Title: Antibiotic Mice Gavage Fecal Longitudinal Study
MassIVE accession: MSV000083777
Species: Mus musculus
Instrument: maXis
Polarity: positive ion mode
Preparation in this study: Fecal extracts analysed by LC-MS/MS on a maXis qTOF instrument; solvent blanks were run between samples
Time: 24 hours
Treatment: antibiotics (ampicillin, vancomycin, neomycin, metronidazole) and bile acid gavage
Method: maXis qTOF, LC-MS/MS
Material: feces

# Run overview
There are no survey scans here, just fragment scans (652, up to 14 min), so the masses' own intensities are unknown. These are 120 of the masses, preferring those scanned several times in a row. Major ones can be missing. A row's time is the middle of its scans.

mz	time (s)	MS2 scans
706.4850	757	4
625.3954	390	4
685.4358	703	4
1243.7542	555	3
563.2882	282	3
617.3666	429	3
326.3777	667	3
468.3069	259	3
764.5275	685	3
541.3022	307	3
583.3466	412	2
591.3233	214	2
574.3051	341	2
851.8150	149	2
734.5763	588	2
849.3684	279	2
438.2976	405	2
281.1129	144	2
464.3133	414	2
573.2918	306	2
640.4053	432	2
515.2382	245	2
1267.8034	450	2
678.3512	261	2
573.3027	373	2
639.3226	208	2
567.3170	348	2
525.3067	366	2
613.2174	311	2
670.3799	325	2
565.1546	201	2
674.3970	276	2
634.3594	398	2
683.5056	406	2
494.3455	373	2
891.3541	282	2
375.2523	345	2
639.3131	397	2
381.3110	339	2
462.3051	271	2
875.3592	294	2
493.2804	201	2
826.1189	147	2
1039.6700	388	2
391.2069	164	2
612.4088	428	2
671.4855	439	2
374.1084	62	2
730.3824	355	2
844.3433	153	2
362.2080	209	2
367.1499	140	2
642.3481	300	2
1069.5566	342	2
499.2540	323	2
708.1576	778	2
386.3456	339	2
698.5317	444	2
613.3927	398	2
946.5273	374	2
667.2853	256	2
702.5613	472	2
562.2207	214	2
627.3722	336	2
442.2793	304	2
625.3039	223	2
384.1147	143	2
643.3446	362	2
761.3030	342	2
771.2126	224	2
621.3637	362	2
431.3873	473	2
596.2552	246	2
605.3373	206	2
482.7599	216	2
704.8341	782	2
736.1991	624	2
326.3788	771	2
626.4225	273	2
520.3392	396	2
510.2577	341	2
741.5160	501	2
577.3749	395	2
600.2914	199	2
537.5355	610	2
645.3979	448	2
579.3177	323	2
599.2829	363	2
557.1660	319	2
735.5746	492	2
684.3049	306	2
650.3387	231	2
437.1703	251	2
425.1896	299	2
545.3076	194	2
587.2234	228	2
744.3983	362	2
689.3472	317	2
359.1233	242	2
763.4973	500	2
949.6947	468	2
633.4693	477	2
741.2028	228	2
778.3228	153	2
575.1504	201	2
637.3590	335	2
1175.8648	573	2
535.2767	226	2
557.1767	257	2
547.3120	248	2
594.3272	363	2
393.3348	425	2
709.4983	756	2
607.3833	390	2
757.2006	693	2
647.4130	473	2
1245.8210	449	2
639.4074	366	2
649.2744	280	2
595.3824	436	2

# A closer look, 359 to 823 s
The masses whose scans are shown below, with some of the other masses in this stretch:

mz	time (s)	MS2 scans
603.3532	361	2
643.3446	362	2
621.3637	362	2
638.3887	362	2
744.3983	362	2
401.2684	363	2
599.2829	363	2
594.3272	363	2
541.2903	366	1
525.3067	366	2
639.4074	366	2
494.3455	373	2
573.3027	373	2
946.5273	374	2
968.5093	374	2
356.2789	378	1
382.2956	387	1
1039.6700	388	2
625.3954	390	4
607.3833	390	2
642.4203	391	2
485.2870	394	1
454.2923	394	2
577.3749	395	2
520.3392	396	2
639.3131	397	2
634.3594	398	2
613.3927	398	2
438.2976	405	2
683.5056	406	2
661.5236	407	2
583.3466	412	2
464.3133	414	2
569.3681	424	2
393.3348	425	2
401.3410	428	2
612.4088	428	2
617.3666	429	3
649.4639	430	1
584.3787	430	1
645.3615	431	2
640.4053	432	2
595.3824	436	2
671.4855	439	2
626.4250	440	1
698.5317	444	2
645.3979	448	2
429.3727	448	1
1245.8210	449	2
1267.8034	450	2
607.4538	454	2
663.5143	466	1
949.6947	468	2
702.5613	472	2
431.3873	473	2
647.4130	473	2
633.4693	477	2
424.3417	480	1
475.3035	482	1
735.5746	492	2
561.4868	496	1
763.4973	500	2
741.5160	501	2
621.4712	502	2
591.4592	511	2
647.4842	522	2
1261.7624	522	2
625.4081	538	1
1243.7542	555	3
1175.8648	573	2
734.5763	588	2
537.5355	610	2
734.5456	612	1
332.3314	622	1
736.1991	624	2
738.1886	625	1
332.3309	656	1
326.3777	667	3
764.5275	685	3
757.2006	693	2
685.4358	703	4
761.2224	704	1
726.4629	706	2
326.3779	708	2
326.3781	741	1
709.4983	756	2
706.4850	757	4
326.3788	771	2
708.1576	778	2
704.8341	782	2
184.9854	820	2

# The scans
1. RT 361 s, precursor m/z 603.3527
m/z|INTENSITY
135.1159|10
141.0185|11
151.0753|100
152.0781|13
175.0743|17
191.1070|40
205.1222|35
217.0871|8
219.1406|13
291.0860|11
The ion is C34H51O9+.
Assigned peaks: m/z 135.1159 C10H15+; m/z 141.0185 C6H5O4+; m/z 151.0753 C9H11O2+; m/z 175.0743 C11H11O2+; m/z 191.1070 C12H15O2+; m/z 205.1222 C13H17O2+; m/z 291.0860 C15H15O6+

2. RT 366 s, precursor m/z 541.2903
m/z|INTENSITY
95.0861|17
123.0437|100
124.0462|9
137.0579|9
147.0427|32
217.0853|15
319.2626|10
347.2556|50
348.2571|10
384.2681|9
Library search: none. Formula: undetermined. Small ions: 95.0861 C7H11+.

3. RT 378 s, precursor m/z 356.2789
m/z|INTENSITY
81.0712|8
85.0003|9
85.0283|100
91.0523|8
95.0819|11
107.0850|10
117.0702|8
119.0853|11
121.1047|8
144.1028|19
The ion is C20H38NO4+. Likely class: Fatty Acyls.
Assigned peaks: m/z 85.0283 C4H5O2+; m/z 107.0850 C8H11+; m/z 117.0702 C9H9+; m/z 119.0853 C9H11+

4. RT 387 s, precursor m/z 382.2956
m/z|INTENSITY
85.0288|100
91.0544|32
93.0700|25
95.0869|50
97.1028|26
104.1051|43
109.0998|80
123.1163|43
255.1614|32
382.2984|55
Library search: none. Formula: undetermined. Small ions: 123.1163 C9H15+, 93.0700 C7H9+, 91.0544 C7H7+, 85.0288 C4H5O2+. Possible markers: 91.0544 (benzyl or tropylium).

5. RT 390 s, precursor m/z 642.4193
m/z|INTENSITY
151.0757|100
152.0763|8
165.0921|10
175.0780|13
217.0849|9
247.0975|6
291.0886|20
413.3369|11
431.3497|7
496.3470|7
Ion C34H60NO10+, likely [M+NH4]+ of C34H56O10; structure open. Likely class: Prenol lipids.
Assigned peaks: m/z 151.0757 C9H11O2+; m/z 217.0849 C13H13O3+; m/z 247.0975 C14H15O4+; m/z 291.0886 C18H13NO3+•; m/z 431.3497 C28H47O3+; m/z 496.3470 C24H50NO9+

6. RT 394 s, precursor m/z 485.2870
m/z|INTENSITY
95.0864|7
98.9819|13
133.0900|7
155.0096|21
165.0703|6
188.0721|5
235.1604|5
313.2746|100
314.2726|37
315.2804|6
[M+H]+ of C22H45O9P. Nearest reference: LPG 16:0; the fit is partial. Branching and the place of the chain on the backbone are not determined. (lysophosphatidylglycerol).
Assigned peaks: m/z 155.0096 C3H8O5P+; m/z 313.2746 C19H37O3+

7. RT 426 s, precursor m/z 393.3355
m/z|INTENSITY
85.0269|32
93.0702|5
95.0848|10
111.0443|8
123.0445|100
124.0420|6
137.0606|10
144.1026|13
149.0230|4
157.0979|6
Best ion formula, uncertain: C25H45O3+.
Assigned peaks: m/z 93.0702 C7H9+; m/z 95.0848 C7H11+; m/z 111.0443 C6H7O2+; m/z 123.0445 C7H7O2+

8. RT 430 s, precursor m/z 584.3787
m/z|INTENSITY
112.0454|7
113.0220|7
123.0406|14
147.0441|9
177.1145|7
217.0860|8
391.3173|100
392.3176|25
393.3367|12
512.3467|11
Best ion formula, uncertain: C31H54NO9+. This ion alone may not settle the call.

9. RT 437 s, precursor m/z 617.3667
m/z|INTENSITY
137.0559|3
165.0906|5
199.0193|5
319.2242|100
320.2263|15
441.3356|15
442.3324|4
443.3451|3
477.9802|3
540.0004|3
Best ion formula, uncertain: C33H54NaO9+. A better scan would help confirm this.
Assigned peaks: m/z 165.0906 C10H13O2+; m/z 319.2242 C18H32NaO3+

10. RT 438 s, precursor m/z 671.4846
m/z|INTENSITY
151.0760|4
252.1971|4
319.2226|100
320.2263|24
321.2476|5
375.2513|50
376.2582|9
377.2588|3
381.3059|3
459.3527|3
Best ion formula, uncertain: C39H68NaO7+.
Assigned peaks: m/z 319.2226 C18H32NaO3+

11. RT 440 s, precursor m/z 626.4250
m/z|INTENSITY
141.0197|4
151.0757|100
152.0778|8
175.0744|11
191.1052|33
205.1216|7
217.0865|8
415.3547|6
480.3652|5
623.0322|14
Ion C34H60NO9+, likely [M+NH4]+ of C34H56O9; structure open. Likely class: Prenol lipids.
Assigned peaks: m/z 151.0757 C9H11O2+; m/z 175.0744 C11H11O2+; m/z 191.1052 C12H15O2+; m/z 205.1216 C13H17O2+; m/z 217.0865 C13H13O3+; m/z 415.3547 C28H47O2+

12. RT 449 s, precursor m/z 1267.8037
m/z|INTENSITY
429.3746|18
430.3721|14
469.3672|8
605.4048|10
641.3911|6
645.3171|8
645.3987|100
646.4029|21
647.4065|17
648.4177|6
Best ion formula, uncertain: C70H116NaO18+. Some main peaks are unassigned, so the spectrum may be mixed.

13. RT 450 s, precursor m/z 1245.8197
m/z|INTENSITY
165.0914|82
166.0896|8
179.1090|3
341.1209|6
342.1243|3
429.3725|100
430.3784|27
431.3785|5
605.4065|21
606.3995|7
Best ion formula, uncertain: C70H117O18+.
Assigned peaks: m/z 165.0914 C10H13O2+; m/z 341.1209 C16H21O8+; m/z 429.3725 C29H49O2+

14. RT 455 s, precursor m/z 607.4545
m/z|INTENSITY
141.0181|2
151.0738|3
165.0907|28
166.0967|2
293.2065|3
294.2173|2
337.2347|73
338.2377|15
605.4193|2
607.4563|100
Best ion formula, uncertain: C34H64NaO7+.
Assigned peaks: m/z 165.0907 C10H13O2+; m/z 293.2065 C16H30NaO3+; m/z 607.4563 precursor

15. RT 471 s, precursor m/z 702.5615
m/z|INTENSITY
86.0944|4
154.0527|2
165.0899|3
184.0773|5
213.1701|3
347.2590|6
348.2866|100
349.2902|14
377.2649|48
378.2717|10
Best ion formula, uncertain: C43H76NO6+. A better scan would help confirm this.
Assigned peaks: m/z 347.2590 C22H35O3+

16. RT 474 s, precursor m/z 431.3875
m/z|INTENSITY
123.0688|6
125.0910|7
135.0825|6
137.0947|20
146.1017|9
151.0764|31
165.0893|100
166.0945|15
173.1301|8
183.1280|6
The ion is C29H51O2+. A better scan would help confirm this. Some main peaks are unassigned, so the spectrum may be mixed.

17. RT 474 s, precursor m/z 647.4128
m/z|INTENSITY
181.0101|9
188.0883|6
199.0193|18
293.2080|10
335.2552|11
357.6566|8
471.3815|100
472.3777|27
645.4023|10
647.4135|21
Best ion formula, uncertain: C35H60NaO9+.
Assigned peaks: m/z 181.0101 C6H6NaO5+; m/z 293.2080 C16H30NaO3+; m/z 335.2552 C19H36NaO3+; m/z 647.4135 precursor

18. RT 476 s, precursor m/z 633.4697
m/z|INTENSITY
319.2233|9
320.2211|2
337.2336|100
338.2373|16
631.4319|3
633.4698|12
Ion C36H66NaO7+, likely [M+Na]+ of C36H66O7; structure open.
Assigned peaks: m/z 319.2233 C18H32NaO3+; m/z 337.2336 C18H34NaO4+; m/z 633.4698 precursor
Ranked candidates for C36H66O7 [M+Na]+: CCCCCC=CCC(O)C(O)CCCCCCCC(=O)OC(CCCCCCCC(=O)O)C(O)CC=CCCCCC (in silico) 0.06; CCCCCC=CCC(O)C(O)CCCCCCCC(=O)OC(CC=CCCCCC)C(O)CCCCCCCC(=O)O (in silico) 0.03; CCCCCCC(O)CC=CCCCCCCC(O)C(=O)OC(CCCCCCC=CCC(O)CCCCCC)C(=O)O (in silico) 0.03; something else 0.88

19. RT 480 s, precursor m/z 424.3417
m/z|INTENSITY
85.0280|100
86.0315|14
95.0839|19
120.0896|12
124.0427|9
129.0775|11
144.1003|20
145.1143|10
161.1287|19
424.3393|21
The ion is C25H46NO4+. Likely class: Fatty Acyls.
Assigned peaks: m/z 85.0280 C4H5O2+; m/z 424.3393 precursor

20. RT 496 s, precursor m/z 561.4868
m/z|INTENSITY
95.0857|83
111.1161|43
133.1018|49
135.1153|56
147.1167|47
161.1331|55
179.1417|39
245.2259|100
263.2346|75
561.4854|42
The ion is C36H65O4+. Likely class: Fatty Acyls.
Assigned peaks: m/z 95.0857 C7H11+; m/z 111.1161 C8H15+; m/z 133.1018 C10H13+; m/z 147.1167 C11H15+; m/z 161.1331 C12H17+; m/z 179.1417 C12H19O+; m/z 245.2259 C18H29+; m/z 561.4854 precursor

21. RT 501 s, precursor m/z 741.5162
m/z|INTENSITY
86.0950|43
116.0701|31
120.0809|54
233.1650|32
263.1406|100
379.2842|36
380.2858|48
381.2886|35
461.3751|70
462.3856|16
Ion C42H69N4O7+, likely [M+H]+ of C42H68N4O7; structure open.
Assigned peaks: m/z 116.0701 C5H10NO2+; m/z 120.0809 C8H10N+; m/z 233.1650 C14H21N2O+; m/z 263.1406 C17H17N3+•; m/z 381.2886 C25H37N2O+; m/z 462.3856 C31H48N3+

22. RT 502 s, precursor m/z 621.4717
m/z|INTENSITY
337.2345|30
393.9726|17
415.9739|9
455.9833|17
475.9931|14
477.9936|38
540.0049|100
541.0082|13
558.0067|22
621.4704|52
Best ion formula, uncertain: C35H66NaO7+. A better scan would help confirm this. Some main peaks are unassigned, so the spectrum may be mixed.

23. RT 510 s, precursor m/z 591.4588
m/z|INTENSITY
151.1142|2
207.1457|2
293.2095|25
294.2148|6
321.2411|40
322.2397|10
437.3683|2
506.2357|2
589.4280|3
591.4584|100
Best ion formula, uncertain: C34H64NaO6+. A better scan would help confirm this.

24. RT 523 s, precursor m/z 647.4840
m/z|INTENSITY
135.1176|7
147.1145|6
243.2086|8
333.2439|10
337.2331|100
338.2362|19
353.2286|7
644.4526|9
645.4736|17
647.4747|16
Ion C37H68NaO7+, likely [M+Na]+ of C37H68O7; structure open. This ion alone may not settle the call.
Assigned peaks: m/z 135.1176 C10H15+; m/z 333.2439 C21H33O3+; m/z 337.2331 C18H34NaO4+; m/z 353.2286 C18H34NaO5+

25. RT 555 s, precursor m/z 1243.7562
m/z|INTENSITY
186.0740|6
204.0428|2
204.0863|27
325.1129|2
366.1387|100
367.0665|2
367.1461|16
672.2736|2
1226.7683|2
Best ion formula, uncertain: C60H111N2O24+. A better scan would help confirm this.
Assigned peaks: m/z 204.0863 C8H14NO5+; m/z 366.1387 C14H24NO10+; m/z 367.1461 C29H19+
Ranked candidates for C60H110N2O24 [M+H]+: GA1 t18:0/16:1, CCCCCCCCCC=CCCCCC(=O)NC(COC1OC(CO)C(OC2OC(CO)C(OC3OC(CO)C(O)C(OC4OC(CO)C(O)C(O)C4O)C3NC(C)=O)C(O)C2O)C(O)C1O)C(O)C(O)CCCCCCCCCCCCCC 0.11; Gb4Cer t18:0/16:1, CCCCCCC=CCCCCCCCC(=O)NC(COC1OC(CO)C(OC2OC(CO)C(OC3OC(CO)C(O)C(OC4OC(CO)C(O)C(O)C4NC(C)=O)C3O)C(O)C2O)C(O)C1O)C(O)C(O)CCCCCCCCCCCCCC 0.07; iGb4Cer t18:0/16:1, CCCCCCC=CCCCCCCCC(=O)NC(COC1OC(CO)C(OC2OC(CO)C(O)C(OC3OC(CO)C(O)C(OC4OC(CO)C(O)C(O)C4NC(C)=O)C3O)C2O)C(O)C1O)C(O)C(O)CCCCCCCCCCCCCC 0.03; something else 0.79

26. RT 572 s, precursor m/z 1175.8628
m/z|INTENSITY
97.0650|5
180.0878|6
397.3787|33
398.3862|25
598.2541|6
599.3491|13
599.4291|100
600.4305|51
Best ion formula, uncertain: C70H120NaO12+. Some main peaks are unassigned, so the spectrum may be mixed.

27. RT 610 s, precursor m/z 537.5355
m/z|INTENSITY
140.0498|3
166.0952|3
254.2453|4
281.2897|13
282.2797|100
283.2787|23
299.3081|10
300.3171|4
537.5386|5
Ion C34H69N2O2+, likely [M+H]+ of C34H68N2O2; structure open. A better scan would help confirm this.
Assigned peaks: m/z 282.2797 C18H36NO+; m/z 537.5386 precursor
Ranked candidates for C34H68N2O2 [M+H]+: N-[2-(hexadecanoylamino)ethyl]hexadecanamide, CCCCCCCCCCCCCCCC(=O)NCCNC(=O)CCCCCCCCCCCCCCC 0.45; something else 0.55

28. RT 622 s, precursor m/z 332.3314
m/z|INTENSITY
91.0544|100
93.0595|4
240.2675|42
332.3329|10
[M]+ of C23H42N; a weak lead is Benzyl-dimethyl-tetradecylammonium, CCCCCCCCCCCCCC[N+](C)(C)Cc1ccccc1 or something close to it. Likely class: Benzene and substituted derivatives.
Assigned peaks: m/z 91.0544 C7H7+; m/z 240.2675 C16H34N+ loss of C7H8; m/z 332.3329 precursor

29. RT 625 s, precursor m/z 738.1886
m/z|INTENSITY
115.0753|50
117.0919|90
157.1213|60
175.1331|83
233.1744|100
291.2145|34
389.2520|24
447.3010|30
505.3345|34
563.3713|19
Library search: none. Formula: undetermined. Small ions: 117.0919 C6H13O2+.

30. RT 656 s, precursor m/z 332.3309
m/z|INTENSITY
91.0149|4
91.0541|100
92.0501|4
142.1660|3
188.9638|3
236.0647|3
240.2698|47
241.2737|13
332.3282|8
[M]+ of C23H42N; probably Benzyl-dimethyl-tetradecylammonium, CCCCCCCCCCCCCC[N+](C)(C)Cc1ccccc1 or a near isomer. Likely class: Benzene and substituted derivatives. A better scan would help confirm this.
Assigned peaks: m/z 91.0541 C7H7+; m/z 92.0501 C6H6N+; m/z 332.3282 precursor
Ranked candidates: Benzyl-dimethyl-tetradecylammonium, CCCCCCCCCCCCCC[N+](C)(C)Cc1ccccc1 as [M]+ 0.44; Piptamine(antibiotic), CCCCCCCCCCCCCCCN(C)Cc1ccccc1 as [M+H]+ 0.06; N-benzylhexadecan-1-amine, CCCCCCCCCCCCCCCCNCc1ccccc1 as [M+H]+ 0.05; something else 0.45

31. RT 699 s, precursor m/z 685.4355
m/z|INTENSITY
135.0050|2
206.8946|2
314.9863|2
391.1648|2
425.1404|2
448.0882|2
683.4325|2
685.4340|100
Best ion formula, uncertain: C42H63NaO4P+. This ion alone may not settle the call.

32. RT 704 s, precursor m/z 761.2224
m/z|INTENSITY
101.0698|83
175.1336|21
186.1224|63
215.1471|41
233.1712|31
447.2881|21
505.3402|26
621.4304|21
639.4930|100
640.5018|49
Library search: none. Formula: undetermined. Small ions: 101.0698 C4H9N2O+.

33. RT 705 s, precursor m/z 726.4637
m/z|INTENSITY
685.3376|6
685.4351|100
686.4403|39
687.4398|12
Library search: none. Ranked ion formulas (unconfirmed): C35H68NO14+ 0.55.

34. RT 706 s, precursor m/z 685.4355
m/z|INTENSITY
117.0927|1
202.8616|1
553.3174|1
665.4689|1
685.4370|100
Best ion formula, uncertain: C42H63NaO4P+. This ion alone may not settle the call.

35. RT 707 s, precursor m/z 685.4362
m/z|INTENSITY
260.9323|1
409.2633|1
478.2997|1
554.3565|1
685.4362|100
[M+Na]+ of C42H63O4P; best candidate, uncertain: Tris(2,4-di-tert-butylphenyl)phosphate, CC(C)(C)c1ccc(OP(=O)(Oc2ccc(C(C)(C)C)cc2C(C)(C)C)Oc2ccc(C(C)(C)C)cc2C(C)(C)C)c(C(C)(C)C)c1. This ion alone may not settle the call.

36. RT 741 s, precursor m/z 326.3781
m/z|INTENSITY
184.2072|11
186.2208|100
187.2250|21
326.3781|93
[M]+ of C22H48N; probably Didecyl-dimethylammonium, CCCCCCCCCC[N+](C)(C)CCCCCCCCCC or a near isomer. Likely class: Organonitrogen compounds. A better scan would help confirm this.
Assigned peaks: m/z 186.2208 C12H28N+; m/z 326.3781 precursor
Ranked candidates for C22H48N [M]+: Didecyl-dimethylammonium, CCCCCCCCCC[N+](C)(C)CCCCCCCCCC 0.35; something else 0.65

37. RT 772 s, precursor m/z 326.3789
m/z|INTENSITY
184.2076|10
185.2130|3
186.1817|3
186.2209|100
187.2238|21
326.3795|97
[M]+ of C22H48N; a weak lead is Didecyl-dimethylammonium, CCCCCCCCCC[N+](C)(C)CCCCCCCCCC or something close to it. Likely class: Organonitrogen compounds. A better scan would help confirm this.
Assigned peaks: m/z 186.2209 C12H28N+; m/z 326.3795 precursor

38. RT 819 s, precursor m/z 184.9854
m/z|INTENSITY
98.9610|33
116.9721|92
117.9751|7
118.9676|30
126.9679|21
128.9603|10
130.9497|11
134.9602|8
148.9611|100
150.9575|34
Reads as inorganic or metal-containing ion.

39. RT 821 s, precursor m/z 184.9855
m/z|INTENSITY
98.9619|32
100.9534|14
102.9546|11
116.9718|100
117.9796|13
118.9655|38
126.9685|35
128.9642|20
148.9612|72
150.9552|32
Reads as inorganic or metal-containing ion.

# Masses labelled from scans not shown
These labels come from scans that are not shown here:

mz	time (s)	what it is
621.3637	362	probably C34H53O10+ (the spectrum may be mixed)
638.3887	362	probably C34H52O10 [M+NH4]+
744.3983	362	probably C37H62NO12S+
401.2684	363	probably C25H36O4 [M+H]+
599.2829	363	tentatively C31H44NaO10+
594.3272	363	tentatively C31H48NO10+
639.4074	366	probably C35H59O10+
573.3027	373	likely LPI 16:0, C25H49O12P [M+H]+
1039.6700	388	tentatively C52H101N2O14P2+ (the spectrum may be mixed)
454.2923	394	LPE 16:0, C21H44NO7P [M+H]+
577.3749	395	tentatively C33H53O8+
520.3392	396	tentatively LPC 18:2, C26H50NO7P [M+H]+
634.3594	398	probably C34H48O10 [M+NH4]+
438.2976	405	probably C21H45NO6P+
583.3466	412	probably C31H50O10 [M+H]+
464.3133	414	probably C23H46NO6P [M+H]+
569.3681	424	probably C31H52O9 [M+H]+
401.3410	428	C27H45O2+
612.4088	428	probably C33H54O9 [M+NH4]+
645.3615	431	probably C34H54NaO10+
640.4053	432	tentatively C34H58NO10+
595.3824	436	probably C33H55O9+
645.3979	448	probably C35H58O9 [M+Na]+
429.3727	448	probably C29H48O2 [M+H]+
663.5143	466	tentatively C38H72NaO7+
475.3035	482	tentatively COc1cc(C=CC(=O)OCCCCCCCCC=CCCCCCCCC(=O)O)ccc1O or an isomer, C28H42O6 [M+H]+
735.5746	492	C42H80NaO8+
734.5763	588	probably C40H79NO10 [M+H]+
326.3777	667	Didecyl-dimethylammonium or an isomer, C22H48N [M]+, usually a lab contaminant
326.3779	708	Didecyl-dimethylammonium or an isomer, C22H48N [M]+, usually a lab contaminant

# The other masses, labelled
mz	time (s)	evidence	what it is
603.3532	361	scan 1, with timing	probably [M+H-H2O]+ of the molecule that gives 638.3887 (C34H52O10)
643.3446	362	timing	probably [M+Na]+ of the molecule that gives 638.3887 (C34H52O10)
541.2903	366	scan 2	unlabelled
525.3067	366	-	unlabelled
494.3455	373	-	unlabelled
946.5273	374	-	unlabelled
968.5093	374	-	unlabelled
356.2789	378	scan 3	C20H38NO4+
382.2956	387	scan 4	unlabelled
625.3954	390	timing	probably [M+H]+ of the molecule that gives 642.4203 (C34H56O10)
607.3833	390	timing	probably [M+H-H2O]+ of the molecule that gives 642.4203 (C34H56O10)
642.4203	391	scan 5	probably C34H56O10 [M+NH4]+
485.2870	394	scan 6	tentatively LPG 16:0 or an isomer, C22H45O9P [M+H]+
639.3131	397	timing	probably [M+Na]+ of the molecule that gives 634.3594 (C34H48O10)
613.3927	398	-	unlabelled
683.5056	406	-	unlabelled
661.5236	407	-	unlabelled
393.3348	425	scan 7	tentatively C25H45O3+
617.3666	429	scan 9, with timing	probably [M+Na]+ of the molecule that gives 612.4088 (C33H54O9)
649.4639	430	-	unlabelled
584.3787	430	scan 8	tentatively C31H54NO9+
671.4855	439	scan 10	tentatively C39H68NaO7+
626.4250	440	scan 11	probably C34H56O9 [M+NH4]+
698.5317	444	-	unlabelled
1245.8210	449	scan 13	tentatively C70H117O18+
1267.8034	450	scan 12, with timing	probably [2M+Na]+ of the molecule that gives 645.3979 (C35H58O9)
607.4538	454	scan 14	tentatively C34H64NaO7+
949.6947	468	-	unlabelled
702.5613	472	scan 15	tentatively C43H76NO6+
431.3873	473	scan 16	probably C29H51O2+ (the spectrum may be mixed)
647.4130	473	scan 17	tentatively C35H60NaO9+
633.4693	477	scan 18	probably C36H66O7 [M+Na]+
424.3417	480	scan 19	C25H46NO4+
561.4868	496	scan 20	C36H65O4+
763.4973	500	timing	probably [M+Na]+ of the molecule that gives 741.5160 (C42H68N4O7)
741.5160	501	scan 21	probably C42H68N4O7 [M+H]+
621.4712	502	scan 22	tentatively C35H66NaO7+ (the spectrum may be mixed)
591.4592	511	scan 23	tentatively C34H64NaO6+
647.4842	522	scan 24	probably C37H68O7 [M+Na]+
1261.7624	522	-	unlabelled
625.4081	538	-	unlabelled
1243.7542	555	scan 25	tentatively C60H111N2O24+
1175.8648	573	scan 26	tentatively C70H120NaO12+ (the spectrum may be mixed)
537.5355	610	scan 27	probably C34H68N2O2 [M+H]+
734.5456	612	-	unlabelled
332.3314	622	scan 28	tentatively Benzyl-dimethyl-tetradecylammonium or an isomer, C23H42N [M]+, usually a lab contaminant
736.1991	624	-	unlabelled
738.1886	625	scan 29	unlabelled
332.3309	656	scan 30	likely Benzyl-dimethyl-tetradecylammonium or an isomer, C23H42N [M]+, usually a lab contaminant
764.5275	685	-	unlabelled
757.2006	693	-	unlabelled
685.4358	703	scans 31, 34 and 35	tentatively Tris(2,4-di-tert-butylphenyl)phosphate, C42H63O4P [M+Na]+, usually a lab contaminant
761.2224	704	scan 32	unlabelled
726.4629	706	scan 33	unlabelled
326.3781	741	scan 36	likely Didecyl-dimethylammonium or an isomer, C22H48N [M]+, usually a lab contaminant
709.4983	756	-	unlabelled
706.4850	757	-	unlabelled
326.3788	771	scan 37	tentatively Didecyl-dimethylammonium or an isomer, C22H48N [M]+, usually a lab contaminant
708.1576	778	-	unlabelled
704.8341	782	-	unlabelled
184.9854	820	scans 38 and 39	probably an inorganic or metal-containing ion

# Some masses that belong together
- At 362 s, 3 masses probably come from one molecule, C34H52O10: 638.3887 [M+NH4]+, 643.3446 [M+Na]+ and 603.3532 [M+H-H2O]+.
- At 391 s, 3 masses probably come from one molecule, C34H56O10: 642.4203 [M+NH4]+, 625.3954 [M+H]+ and 607.3833 [M+H-H2O]+.
- At 398 s, 2 masses probably come from one molecule, C34H48O10: 634.3594 [M+NH4]+ and 639.3131 [M+Na]+.
- At 428 s, 2 masses probably come from one molecule, C33H54O9: 612.4088 [M+NH4]+ and 617.3666 [M+Na]+.
- At 448 s, 2 masses probably come from one molecule, C35H58O9: 645.3979 [M+Na]+ and 1267.8034 [2M+Na]+.
- At 501 s, 2 masses probably come from one molecule, C42H68N4O7: 741.5160 [M+H]+ and 763.4973 [M+Na]+.